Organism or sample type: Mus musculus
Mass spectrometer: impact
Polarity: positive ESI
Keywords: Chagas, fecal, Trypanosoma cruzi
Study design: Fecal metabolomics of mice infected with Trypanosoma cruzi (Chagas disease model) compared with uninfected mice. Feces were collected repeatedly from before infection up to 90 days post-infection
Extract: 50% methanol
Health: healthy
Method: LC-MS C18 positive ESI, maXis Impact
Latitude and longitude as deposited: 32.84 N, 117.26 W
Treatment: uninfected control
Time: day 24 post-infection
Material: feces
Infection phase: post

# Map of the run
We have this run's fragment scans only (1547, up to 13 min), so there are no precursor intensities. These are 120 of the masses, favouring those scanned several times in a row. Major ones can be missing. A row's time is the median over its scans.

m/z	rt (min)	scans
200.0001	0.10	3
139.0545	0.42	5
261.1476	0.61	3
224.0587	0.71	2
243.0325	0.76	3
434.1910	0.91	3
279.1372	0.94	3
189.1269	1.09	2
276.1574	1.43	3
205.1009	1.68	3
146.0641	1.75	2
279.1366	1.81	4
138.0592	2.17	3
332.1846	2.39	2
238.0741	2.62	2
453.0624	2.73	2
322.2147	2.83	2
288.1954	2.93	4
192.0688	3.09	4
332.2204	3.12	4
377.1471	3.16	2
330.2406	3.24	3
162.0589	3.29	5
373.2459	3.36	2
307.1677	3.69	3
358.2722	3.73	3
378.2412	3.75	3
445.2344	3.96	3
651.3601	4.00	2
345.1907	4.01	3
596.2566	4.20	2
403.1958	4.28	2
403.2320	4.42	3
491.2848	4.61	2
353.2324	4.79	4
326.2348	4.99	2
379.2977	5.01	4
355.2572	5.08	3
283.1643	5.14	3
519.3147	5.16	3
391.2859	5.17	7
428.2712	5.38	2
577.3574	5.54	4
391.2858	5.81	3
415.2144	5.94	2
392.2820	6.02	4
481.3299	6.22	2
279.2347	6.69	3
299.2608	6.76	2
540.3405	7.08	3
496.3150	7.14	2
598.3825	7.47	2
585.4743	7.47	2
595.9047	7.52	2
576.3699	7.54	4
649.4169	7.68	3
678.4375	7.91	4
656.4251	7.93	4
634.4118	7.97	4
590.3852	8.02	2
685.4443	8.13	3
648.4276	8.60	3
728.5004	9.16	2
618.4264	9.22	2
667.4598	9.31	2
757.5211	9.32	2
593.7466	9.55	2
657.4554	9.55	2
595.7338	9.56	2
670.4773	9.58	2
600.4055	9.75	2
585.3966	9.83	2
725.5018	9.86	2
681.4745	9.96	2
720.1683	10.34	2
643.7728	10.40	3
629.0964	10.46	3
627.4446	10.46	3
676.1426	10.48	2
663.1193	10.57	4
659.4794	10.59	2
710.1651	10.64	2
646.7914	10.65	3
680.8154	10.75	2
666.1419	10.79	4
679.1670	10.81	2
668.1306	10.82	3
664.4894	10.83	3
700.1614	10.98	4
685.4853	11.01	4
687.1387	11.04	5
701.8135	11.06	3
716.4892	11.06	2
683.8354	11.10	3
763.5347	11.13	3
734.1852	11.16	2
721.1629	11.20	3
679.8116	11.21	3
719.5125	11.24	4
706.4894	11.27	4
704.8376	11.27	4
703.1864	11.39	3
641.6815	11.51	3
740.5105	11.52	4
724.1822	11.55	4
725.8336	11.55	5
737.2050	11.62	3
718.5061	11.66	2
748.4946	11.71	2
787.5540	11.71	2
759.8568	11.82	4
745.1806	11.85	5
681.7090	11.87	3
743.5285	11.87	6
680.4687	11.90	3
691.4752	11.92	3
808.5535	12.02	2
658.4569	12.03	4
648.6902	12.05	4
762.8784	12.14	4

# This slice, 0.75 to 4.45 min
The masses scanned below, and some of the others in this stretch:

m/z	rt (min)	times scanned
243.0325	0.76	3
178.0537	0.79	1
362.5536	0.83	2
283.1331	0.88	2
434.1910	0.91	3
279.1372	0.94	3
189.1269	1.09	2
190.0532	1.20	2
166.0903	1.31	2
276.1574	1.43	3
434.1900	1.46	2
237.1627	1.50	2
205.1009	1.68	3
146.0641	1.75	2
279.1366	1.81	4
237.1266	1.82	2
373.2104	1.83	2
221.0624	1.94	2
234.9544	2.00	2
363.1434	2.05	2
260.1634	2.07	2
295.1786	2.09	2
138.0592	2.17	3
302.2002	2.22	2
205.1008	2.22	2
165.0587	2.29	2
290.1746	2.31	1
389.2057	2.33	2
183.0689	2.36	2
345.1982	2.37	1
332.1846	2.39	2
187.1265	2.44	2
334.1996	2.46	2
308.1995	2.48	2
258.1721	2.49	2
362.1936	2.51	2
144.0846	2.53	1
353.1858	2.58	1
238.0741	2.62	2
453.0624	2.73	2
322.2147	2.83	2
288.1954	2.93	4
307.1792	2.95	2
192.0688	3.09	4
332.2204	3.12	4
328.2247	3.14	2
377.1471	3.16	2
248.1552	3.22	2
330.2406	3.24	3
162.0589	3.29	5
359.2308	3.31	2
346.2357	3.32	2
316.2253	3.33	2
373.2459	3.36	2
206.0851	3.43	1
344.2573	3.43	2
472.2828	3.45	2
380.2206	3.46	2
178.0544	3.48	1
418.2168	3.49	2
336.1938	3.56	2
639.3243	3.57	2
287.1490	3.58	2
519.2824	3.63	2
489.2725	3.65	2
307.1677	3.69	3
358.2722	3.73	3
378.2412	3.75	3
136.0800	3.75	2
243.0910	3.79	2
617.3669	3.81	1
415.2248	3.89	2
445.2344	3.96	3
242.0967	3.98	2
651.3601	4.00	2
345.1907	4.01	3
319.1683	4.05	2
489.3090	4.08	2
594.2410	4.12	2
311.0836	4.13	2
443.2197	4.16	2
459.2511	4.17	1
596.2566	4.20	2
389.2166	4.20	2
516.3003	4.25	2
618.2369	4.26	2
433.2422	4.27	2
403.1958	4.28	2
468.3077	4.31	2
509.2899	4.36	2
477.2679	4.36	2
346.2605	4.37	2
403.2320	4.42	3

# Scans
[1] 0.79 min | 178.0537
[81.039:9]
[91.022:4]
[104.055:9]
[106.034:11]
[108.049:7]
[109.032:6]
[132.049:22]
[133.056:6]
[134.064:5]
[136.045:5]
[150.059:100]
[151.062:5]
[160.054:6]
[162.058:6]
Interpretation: The ion is C6H12NO3S+. (p = 0.92).
Peaks:
- 91.022 C3H7OS+
- 108.049 C3H10NOS+
- 109.032 C3H9O2S+
- 132.049 C5H10NOS+
- 134.064 C5H12NOS+
- 136.045 C4H10NO2S+
- 150.059 C5H12NO2S+

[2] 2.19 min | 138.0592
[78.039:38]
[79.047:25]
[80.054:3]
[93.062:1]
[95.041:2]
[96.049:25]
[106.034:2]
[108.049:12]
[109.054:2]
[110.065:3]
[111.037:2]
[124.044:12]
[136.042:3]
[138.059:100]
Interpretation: Mass differences fit CH2O to 108.049, C2H2O to 96.049. No formula scored well. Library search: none.

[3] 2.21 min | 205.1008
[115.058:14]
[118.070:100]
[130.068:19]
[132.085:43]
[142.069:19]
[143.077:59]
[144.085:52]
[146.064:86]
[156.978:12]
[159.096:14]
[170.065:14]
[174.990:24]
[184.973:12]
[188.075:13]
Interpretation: C11H13N2O2+; most likely C11H12N2O2 as [M+H]+. No structure assigned. Some main peaks are unassigned, so the spectrum may be mixed.

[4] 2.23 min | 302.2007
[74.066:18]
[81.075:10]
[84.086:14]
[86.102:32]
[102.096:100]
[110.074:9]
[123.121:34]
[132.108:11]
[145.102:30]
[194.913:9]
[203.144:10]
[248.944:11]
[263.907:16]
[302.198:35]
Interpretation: Tentative composition C15H28NO5+. A better scan would help confirm this. Some main peaks are unassigned, so the spectrum may be mixed.

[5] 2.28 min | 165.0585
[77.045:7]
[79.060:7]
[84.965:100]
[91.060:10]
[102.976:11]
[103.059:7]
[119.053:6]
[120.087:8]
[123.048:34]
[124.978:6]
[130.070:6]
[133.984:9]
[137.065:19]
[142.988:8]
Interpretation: Likely inorganic or metal-containing ion. (p = 0.80)

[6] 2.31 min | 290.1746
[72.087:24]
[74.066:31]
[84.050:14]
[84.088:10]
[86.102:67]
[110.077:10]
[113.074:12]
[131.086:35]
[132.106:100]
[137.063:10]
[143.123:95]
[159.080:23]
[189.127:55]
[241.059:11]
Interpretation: No formula scored well. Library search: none.

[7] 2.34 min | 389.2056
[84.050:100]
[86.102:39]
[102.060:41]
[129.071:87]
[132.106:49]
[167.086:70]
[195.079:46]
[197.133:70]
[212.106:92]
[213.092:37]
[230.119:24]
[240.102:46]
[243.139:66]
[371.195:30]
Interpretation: C16H29N4O7+; most likely C16H28N4O7 as [M+H]+. No structure assigned. (p = 0.96).
Peaks:
- 129.071 C10H9+
- 167.086 C13H11+
- 195.079 C9H11N2O3+
- 213.092 C14H13O2+
- 230.119 C14H16NO2+
- 371.195 C16H27N4O6+
Candidates for C16H28N4O7 [M+H]+, with the chance of each:
- Gln-Glu-Ile, CCC(C)C(NC(=O)C(CCC(=O)O)NC(=O)C(N)CCC(N)=O)C(=O)O 0.07
- Gln-Glu-Leu, CC(C)CC(NC(=O)C(CCC(=O)O)NC(=O)C(N)CCC(N)=O)C(=O)O 0.05
- Glu-Gln-Leu, CC(C)CC(NC(=O)C(CCC(N)=O)NC(=O)C(N)CCC(=O)O)C(=O)O 0.03
- something else 0.85

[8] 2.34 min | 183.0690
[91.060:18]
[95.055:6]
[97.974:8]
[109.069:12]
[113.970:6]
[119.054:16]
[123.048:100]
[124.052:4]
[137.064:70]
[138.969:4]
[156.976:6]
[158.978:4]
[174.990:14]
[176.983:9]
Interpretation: Mass differences fit CH2O2 to 137.064, C2H4O2 to 123.048, CH2O2 + H2O to 119.054, C2H2O3 to 109.069. Formula candidates: C6H15O4S+ 0.43. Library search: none.

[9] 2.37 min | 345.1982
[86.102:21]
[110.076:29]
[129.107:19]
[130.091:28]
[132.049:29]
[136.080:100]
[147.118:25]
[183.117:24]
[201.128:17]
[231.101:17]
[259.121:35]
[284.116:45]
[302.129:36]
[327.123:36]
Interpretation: No formula scored well. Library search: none.

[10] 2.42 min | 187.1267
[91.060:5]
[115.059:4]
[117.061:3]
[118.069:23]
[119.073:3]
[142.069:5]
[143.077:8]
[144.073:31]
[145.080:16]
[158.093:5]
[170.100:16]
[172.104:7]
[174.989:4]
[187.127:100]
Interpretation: Mass differences fit NH3 to 170.100, C3H6 to 145.080, C2H7N to 142.069. Formula candidates: C9H19N2S+ 0.71. Top candidate: [M+H]+ of C9H18N2S. Under C9H19N2S+: fragment formulas: 170.100 C9H16NS+, 145.080 C6H13N2S+, 142.069 C7H12NS+, 118.069 C5H12NS+, 115.059 C6H11S+. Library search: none.

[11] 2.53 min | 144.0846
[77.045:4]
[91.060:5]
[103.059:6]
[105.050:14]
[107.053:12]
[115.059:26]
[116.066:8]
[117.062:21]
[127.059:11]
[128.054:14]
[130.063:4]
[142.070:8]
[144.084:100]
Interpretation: Tentative composition C7H14NS+. A better scan would help confirm this. (p = 0.72).
Peaks:
- 91.060 C4H11S+
- 103.059 C5H11S+
- 115.059 C6H11S+
- 127.059 C7H11S+
- 128.054 C6H10NS+
- 144.084 C7H14NS+ precursor

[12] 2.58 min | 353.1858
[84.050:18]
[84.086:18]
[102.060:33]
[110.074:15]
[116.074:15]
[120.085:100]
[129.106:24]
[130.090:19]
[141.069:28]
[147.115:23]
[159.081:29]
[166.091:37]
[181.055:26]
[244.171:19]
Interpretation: Tentative composition C21H25N2O3+. A better scan would help confirm this. Some main peaks are unassigned, so the spectrum may be mixed.

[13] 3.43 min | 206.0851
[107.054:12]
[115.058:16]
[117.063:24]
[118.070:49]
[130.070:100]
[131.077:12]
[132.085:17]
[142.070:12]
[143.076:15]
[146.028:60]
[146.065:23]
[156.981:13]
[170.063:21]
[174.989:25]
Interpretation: C8H16NO3S+ fits the precursor's mass; [M+H]+ of C8H15NO3S. Structure not assigned.
Peaks:
- 107.054 C4H11OS+
- 115.058 C6H11S+
- 118.070 C5H12NS+
- 130.070 C6H12NS+
- 132.085 C6H14NS+
- 142.070 C7H12NS+
- 146.028 C5H8NO2S+
- 146.065 C6H12NOS+
- 170.063 C8H12NOS+

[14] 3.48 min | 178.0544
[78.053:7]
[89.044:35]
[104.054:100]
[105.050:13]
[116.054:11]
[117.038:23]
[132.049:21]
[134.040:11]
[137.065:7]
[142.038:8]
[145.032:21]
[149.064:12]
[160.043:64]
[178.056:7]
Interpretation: C6H12NO3S+; most likely C6H11NO3S as [M+H]+. No structure assigned. (p = 0.71).
Peaks:
- 89.044 C4H9S+
- 104.054 C4H10NS+
- 116.054 C5H10NS+
- 117.038 C5H9OS+
- 132.049 C5H10NOS+
- 160.043 C6H10NO2S+
- 178.056 C6H12NO3S+ precursor

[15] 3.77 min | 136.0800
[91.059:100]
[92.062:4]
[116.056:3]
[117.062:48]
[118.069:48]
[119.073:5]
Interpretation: Mass differences fit H2O to 118.069, CH3NO to 91.059. Formula candidates: C5H14NOS+ 0.77. Top candidate: [M+H]+ of C5H13NOS. Under C5H14NOS+: fragment formulas: 118.069 C5H12NS+, 91.059 C4H11S+. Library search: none.

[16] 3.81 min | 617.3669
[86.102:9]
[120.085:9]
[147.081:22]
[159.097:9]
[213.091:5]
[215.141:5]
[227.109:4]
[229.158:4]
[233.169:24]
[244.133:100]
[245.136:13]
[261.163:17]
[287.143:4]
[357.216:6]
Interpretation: C31H49N6O7+; most likely C31H48N6O7 as [M+H]+. No structure assigned. (p = 0.95). Likely class: Polypeptides.
Peaks:
- 147.081 C10H11O+
- 215.141 C10H19N2O3+
- 227.109 C15H15O2+
- 261.163 C15H21N2O2+
- 357.216 C16H29N4O5+

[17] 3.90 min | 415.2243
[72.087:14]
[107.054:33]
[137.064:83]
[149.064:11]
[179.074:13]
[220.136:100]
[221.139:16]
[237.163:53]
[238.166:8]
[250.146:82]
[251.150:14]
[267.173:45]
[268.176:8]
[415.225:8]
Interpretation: C23H31N2O5+; most likely C23H30N2O5 as [M+H]+. No structure assigned. (p = 0.97). Likely class: Phenols.
Peaks:
- 220.136 C13H18NO2+
- 237.163 C13H21N2O2+
- 250.146 C14H20NO3+
- 267.173 C14H23N2O3+
- 415.225 C23H31N2O5+ precursor
Candidates for C23H30N2O5 [M+H]+, with the chance of each:
- COc1cc(CCC(=O)NCCCCNC(=O)CCc2ccc(O)cc2)ccc1O (in silico) 0.20
- something else 0.80

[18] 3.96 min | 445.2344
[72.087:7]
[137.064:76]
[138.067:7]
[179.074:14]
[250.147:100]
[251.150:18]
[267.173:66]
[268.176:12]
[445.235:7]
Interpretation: Tentatively JBIR-94, COc1cc(CCC(=O)NCCCCNC(=O)CCc2ccc(O)c(OC)c2)ccc1O (C24H32N2O6, [M+H]+). (p = 0.67). Likely class: Phenols.
Peaks:
- 250.147 C14H20NO3+
- 267.173 C14H23N2O3+
- 445.235 C24H33N2O6+ precursor
Candidates for C24H32N2O6 [M+H]+, with the chance of each:
- JBIR-94, COc1cc(CCC(=O)NCCCCNC(=O)CCc2ccc(O)c(OC)c2)ccc1O 0.67
- something else 0.33

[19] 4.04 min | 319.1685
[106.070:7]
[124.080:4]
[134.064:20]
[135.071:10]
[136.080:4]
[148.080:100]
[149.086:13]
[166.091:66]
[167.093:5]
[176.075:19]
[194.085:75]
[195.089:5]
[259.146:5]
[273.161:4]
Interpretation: The ion is C17H23N2O4+. A better scan would help confirm this. Some main peaks are unassigned, so the spectrum may be mixed.

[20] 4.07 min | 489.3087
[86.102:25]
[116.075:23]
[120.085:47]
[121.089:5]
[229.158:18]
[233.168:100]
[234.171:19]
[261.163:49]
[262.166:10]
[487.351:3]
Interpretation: C26H41N4O5+; most likely C26H40N4O5 as [M+H]+. No structure assigned. (p = 1.00). Likely class: Polypeptides.
Peaks:
- 233.168 C14H21N2O+

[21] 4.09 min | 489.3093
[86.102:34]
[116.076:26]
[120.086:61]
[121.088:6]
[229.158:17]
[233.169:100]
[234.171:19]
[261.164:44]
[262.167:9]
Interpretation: The ion is C26H41N4O5+. Some main peaks are unassigned, so the spectrum may be mixed.

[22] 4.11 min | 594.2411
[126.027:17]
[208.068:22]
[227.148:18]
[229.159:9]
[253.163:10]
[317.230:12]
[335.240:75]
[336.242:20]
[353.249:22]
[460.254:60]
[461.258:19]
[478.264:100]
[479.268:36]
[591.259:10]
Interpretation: C26H44NO10S2+; most likely C26H43NO10S2 as [M+H]+. No structure assigned. (p = 0.86). Likely class: Steroids and steroid derivatives.
Peaks:
- 227.148 C13H23OS+
- 229.159 C16H21O+
- 353.249 C24H33O2+
Candidates for C26H43NO10S2 [M+H]+, with the chance of each:
- CC(CCC(=O)NCCS(=O)(=O)O)C1CCC2C3C(=O)CC4CC(OS(=O)(=O)O)CCC4(C)C3CC(O)C12C (in silico) 0.04
- CC(CCC(=O)NCCS(=O)(=O)O)C1CCC2C3C(OS(=O)(=O)O)CC4CC(=O)CCC4(C)C3CC(O)C12C (in silico) 0.03
- CC(CCC(=O)NCCS(=O)(=O)O)C1CCC2C3C(O)CC4CC(=O)CCC4(C)C3CC(OS(=O)(=O)O)C12C (in silico) 0.03
- something else 0.90

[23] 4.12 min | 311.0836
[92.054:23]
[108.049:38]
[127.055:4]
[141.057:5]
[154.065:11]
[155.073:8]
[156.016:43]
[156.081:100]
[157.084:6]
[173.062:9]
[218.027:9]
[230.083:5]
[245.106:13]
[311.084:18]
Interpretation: Likely Sulfadimethoxine, COc1cc(NS(=O)(=O)c2ccc(N)cc2)nc(OC)n1 (C12H14N4O4S, [M+H]+). (p = 0.79).
Peaks:
- 92.054 C3H10NS+
- 108.049 C3H10NOS+
- 127.055 C10H7+
- 156.081 C11H10N+
- 245.106 C12H13N4O2+
- 311.084 C12H15N4O4S+ precursor
Candidates for C12H14N4O4S [M+H]+, with the chance of each:
- Sulfadimethoxine, COc1cc(NS(=O)(=O)c2ccc(N)cc2)nc(OC)n1 0.79
- sulphamoprine, COc1cc(OC)nc(NS(=O)(=O)c2ccc(N)cc2)n1 0.09
- Sulfadoxine, COc1ncnc(NS(=O)(=O)c2ccc(N)cc2)c1OC 0.05
- something else 0.07

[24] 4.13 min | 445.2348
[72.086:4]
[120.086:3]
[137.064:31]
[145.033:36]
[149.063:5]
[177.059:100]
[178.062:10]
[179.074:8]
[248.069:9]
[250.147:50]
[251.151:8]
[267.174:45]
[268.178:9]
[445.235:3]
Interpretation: Likely JBIR-94, COc1cc(CCC(=O)NCCCCNC(=O)CCc2ccc(O)c(OC)c2)ccc1O (C24H32N2O6, [M+H]+). (p = 0.74).
Candidates for C24H32N2O6 [M+H]+, with the chance of each:
- JBIR-94, COc1cc(CCC(=O)NCCCCNC(=O)CCc2ccc(O)c(OC)c2)ccc1O 0.74
- something else 0.26

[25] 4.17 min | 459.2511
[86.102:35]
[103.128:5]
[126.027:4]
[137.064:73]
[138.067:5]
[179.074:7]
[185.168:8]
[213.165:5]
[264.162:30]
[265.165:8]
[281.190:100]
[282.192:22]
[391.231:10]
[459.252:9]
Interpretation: C25H35N2O6+; most likely C25H34N2O6 as [M+H]+. No structure assigned.

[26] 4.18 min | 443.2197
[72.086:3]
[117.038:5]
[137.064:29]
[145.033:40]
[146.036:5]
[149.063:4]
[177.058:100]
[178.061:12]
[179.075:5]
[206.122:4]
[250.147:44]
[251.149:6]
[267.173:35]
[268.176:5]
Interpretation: The ion is C24H31N2O6+. (p = 0.95).
Peaks:
- 250.147 C14H20NO3+
- 267.173 C14H23N2O3+

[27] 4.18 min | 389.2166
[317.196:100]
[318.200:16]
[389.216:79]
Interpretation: Tentative composition C17H34NaO8+. (p = 0.80).
Candidates for C17H34O8 [M+Na]+, with the chance of each:
- CCCCOCCOCCOCCOCCOCCOCCC(=O)O 0.37
- something else 0.63

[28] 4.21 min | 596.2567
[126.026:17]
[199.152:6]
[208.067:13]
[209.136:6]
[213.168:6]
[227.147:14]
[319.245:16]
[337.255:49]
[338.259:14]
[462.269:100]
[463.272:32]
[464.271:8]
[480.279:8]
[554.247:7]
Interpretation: Tentatively 3-Sulfocholyltaurine, CC(CCC(=O)NCCS(=O)(=O)O)C1CCC2C3C(O)CC4CC(OS(=O)(=O)O)CCC4(C)C3CC(O)C12C or a related isomer (C26H45NO10S2, [M+H]+). (p = 0.53). Likely class: Steroids and steroid derivatives.
Peaks:
- 199.152 C12H23S+
- 213.168 C13H25S+
- 462.269 C22H40NO9+
- 554.247 C24H44NO9S2+
Candidates for C26H45NO10S2 [M+H]+, with the chance of each:
- 3-Sulfocholyltaurine, CC(CCC(=O)NCCS(=O)(=O)O)C1CCC2C3C(O)CC4CC(OS(=O)(=O)O)CCC4(C)C3CC(O)C12C 0.40
- CC(CCC(=O)NCCS(=O)(=O)O)C1CCC2C3C(OS(=O)(=O)O)CC4CC(O)CCC4(C)C3CC(O)C12C 0.13
- CC(CCC(=O)NCCS(=O)(=O)O)C1CCC2C3C(OS(=O)(=O)O)C(O)C4CC(O)CCC4(C)C3CCC12C 0.06
- something else 0.41

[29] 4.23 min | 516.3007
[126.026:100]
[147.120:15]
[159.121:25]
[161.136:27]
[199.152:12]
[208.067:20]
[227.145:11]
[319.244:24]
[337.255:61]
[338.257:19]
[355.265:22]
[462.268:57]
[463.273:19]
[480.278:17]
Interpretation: The ion is C26H46NO7S+. (p = 1.00).
Peaks:
- 147.120 C8H19S+
- 159.121 C9H19S+
- 161.136 C9H21S+
- 199.152 C12H23S+
- 208.067 C7H14NO4S+
- 227.145 C16H19O+
- 319.244 C24H31+
- 355.265 C24H35O2+
- 462.268 C26H40NO4S+
- 480.278 C26H42NO5S+

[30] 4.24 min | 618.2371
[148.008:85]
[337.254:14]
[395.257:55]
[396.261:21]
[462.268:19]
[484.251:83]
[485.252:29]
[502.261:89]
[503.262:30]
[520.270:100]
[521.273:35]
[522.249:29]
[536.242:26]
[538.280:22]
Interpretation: Elutes with scan 28, and the two masses fit one molecule, C26H45NO10S2, as [M+H]+ there and [M+Na]+ here. So this ion is probably C26H45NNaO10S2+.
Peaks:
- 148.008 C4H6NO3S+
- 536.242 C24H42NO8S2+

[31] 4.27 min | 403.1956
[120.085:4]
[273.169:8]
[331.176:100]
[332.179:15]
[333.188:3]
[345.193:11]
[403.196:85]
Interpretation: C17H32NaO9+; most likely C17H32O9 as [M+Na]+. No structure assigned. (p = 0.81). Likely class: Carboxylic acids and derivatives.
Candidates for C17H32O9 [M+Na]+, with the chance of each:
- C=CCOCCOCCOCCOCCOCCOCCOCC(=O)O 0.21
- C=COCCOCCOCCOCCOCCOCCOCCC(=O)O 0.13
- C=CC(=O)OCCOCCOCCOCCOCCOCCOCCO 0.04
- something else 0.62

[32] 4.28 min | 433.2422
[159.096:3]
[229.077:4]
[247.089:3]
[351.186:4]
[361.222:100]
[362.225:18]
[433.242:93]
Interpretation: C19H38NaO9+; most likely C19H38O9 as [M+Na]+. No structure assigned. (p = 0.72).
Candidates for C19H38O9 [M+Na]+, with the chance of each:
- CCCCOCCOCCOCCOCCOCCOCCOCCC(=O)O 0.23
- something else 0.77

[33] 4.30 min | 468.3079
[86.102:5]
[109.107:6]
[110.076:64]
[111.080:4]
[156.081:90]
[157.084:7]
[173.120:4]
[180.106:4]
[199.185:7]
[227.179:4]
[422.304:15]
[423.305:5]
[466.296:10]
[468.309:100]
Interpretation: Tentative composition C24H42N3O6+. (p = 0.64).
Peaks:
- 156.081 C11H10N+
- 227.179 C17H23+
- 422.304 C23H40N3O4+
- 468.309 C24H42N3O6+ precursor

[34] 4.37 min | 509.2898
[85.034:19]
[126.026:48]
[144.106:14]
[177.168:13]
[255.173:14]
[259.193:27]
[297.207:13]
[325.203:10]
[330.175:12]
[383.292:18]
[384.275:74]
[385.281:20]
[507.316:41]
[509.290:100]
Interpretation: C23H45N2O8S+; most likely C23H44N2O8S as [M+H]+. No structure assigned. (p = 0.90).
Peaks:
- 255.173 C13H23N2O3+
- 259.193 C14H27O4+
- 297.207 C17H29O4+
- 325.203 C18H29O5+
- 330.175 C16H28NO4S+
- 383.292 C21H39N2O4+
- 384.275 C21H38NO5+
- 509.290 C23H45N2O8S+ precursor
Candidates for C23H44N2O8S [M+H]+, with the chance of each:
- C[N+](C)(C)CC(CC(=O)[O-])OC(=O)CCCCCCCCCCCCC(=O)NCCS(=O)(=O)O (in silico) 0.22
- something else 0.78

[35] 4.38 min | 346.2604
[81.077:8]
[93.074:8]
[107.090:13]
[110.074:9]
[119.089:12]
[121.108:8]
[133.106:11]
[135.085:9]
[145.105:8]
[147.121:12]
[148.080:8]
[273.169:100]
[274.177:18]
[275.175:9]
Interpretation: Formula candidates: C18H36NO5+ 0.14. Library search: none.

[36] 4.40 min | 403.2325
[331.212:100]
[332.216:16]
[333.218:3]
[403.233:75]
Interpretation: C18H36NaO8+; most likely C18H36O8 as [M+Na]+. No structure assigned. (p = 0.85)

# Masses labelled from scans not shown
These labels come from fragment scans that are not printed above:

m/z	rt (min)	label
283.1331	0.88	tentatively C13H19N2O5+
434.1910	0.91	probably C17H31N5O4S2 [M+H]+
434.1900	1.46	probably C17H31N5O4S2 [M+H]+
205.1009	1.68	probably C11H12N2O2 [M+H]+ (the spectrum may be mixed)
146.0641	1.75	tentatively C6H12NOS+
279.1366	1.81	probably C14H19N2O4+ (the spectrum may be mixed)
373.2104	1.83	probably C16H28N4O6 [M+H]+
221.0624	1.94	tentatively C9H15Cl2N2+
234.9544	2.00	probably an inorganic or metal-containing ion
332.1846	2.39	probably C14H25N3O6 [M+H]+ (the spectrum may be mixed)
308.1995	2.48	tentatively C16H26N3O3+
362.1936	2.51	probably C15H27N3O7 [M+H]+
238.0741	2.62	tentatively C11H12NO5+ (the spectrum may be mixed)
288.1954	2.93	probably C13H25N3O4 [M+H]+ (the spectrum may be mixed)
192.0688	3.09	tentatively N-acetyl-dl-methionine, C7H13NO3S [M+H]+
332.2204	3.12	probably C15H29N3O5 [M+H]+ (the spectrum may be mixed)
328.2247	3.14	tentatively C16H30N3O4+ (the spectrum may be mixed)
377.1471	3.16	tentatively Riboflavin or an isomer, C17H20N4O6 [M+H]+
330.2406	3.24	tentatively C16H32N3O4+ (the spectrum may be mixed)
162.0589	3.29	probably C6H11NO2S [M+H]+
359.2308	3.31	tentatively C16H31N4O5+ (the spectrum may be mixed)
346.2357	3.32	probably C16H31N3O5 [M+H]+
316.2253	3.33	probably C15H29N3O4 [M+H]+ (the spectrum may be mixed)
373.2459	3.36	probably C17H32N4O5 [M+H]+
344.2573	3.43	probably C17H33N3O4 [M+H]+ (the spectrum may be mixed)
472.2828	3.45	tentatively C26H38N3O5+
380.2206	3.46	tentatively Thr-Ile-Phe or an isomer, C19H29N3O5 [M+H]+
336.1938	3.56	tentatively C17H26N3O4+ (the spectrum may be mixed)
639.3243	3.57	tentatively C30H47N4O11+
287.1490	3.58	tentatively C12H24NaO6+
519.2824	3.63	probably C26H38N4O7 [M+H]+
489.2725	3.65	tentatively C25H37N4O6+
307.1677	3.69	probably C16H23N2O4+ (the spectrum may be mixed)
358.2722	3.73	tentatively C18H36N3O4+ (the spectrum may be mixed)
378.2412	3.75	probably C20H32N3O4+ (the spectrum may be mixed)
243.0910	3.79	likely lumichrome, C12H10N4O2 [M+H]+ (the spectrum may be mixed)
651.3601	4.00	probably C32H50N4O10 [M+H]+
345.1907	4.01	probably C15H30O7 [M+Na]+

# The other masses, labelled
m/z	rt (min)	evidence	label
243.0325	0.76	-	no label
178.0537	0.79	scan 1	C6H12NO3S+
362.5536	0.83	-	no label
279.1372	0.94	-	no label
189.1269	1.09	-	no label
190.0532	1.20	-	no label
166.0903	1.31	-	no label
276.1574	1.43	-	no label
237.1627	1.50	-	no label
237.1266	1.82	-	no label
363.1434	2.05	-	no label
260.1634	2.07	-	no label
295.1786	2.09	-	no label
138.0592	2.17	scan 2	no label
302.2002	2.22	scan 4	tentatively C15H28NO5+ (the spectrum may be mixed)
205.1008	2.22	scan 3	probably C11H12N2O2 [M+H]+ (the spectrum may be mixed)
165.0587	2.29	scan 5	probably an inorganic or metal-containing ion
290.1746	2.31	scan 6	no label
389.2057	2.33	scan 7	probably C16H28N4O7 [M+H]+
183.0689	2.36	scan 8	no label
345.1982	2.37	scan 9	no label
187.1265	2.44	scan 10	no label
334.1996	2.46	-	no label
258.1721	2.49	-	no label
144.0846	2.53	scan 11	tentatively C7H14NS+
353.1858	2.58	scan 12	tentatively C21H25N2O3+ (the spectrum may be mixed)
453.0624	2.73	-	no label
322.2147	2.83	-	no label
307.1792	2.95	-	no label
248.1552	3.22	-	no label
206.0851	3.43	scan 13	probably C8H15NO3S [M+H]+
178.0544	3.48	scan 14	probably C6H11NO3S [M+H]+
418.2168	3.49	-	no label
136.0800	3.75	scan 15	no label
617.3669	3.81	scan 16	probably C31H48N6O7 [M+H]+
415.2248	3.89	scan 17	probably C23H30N2O5 [M+H]+
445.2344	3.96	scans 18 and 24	likely JBIR-94, C24H32N2O6 [M+H]+
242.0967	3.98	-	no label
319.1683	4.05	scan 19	probably C17H23N2O4+ (the spectrum may be mixed)
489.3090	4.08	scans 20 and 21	probably C26H40N4O5 [M+H]+
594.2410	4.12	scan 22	probably C26H43NO10S2 [M+H]+
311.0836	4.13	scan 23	likely Sulfadimethoxine, C12H14N4O4S [M+H]+, often an added standard
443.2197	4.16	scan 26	C24H31N2O6+
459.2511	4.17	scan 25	probably C25H34N2O6 [M+H]+
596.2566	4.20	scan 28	tentatively 3-Sulfocholyltaurine or an isomer, C26H45NO10S2 [M+H]+
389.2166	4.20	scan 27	tentatively C17H34NaO8+
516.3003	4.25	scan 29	C26H46NO7S+
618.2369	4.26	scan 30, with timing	probably [M+Na]+ of the molecule that gives 596.2566 (tentatively 3-Sulfocholyltaurine or an isomer)
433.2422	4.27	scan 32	probably C19H38O9 [M+Na]+
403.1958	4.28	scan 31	probably C17H32O9 [M+Na]+
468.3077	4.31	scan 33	tentatively C24H42N3O6+
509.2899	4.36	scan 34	probably C23H44N2O8S [M+H]+
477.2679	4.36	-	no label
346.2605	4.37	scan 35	no label
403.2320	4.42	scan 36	probably C18H36O8 [M+Na]+

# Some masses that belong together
- At 4.20 min, 2 masses probably come from one molecule, tentatively 3-Sulfocholyltaurine or an isomer (C26H45NO10S2): 596.2566 [M+H]+ and 618.2369 [M+Na]+.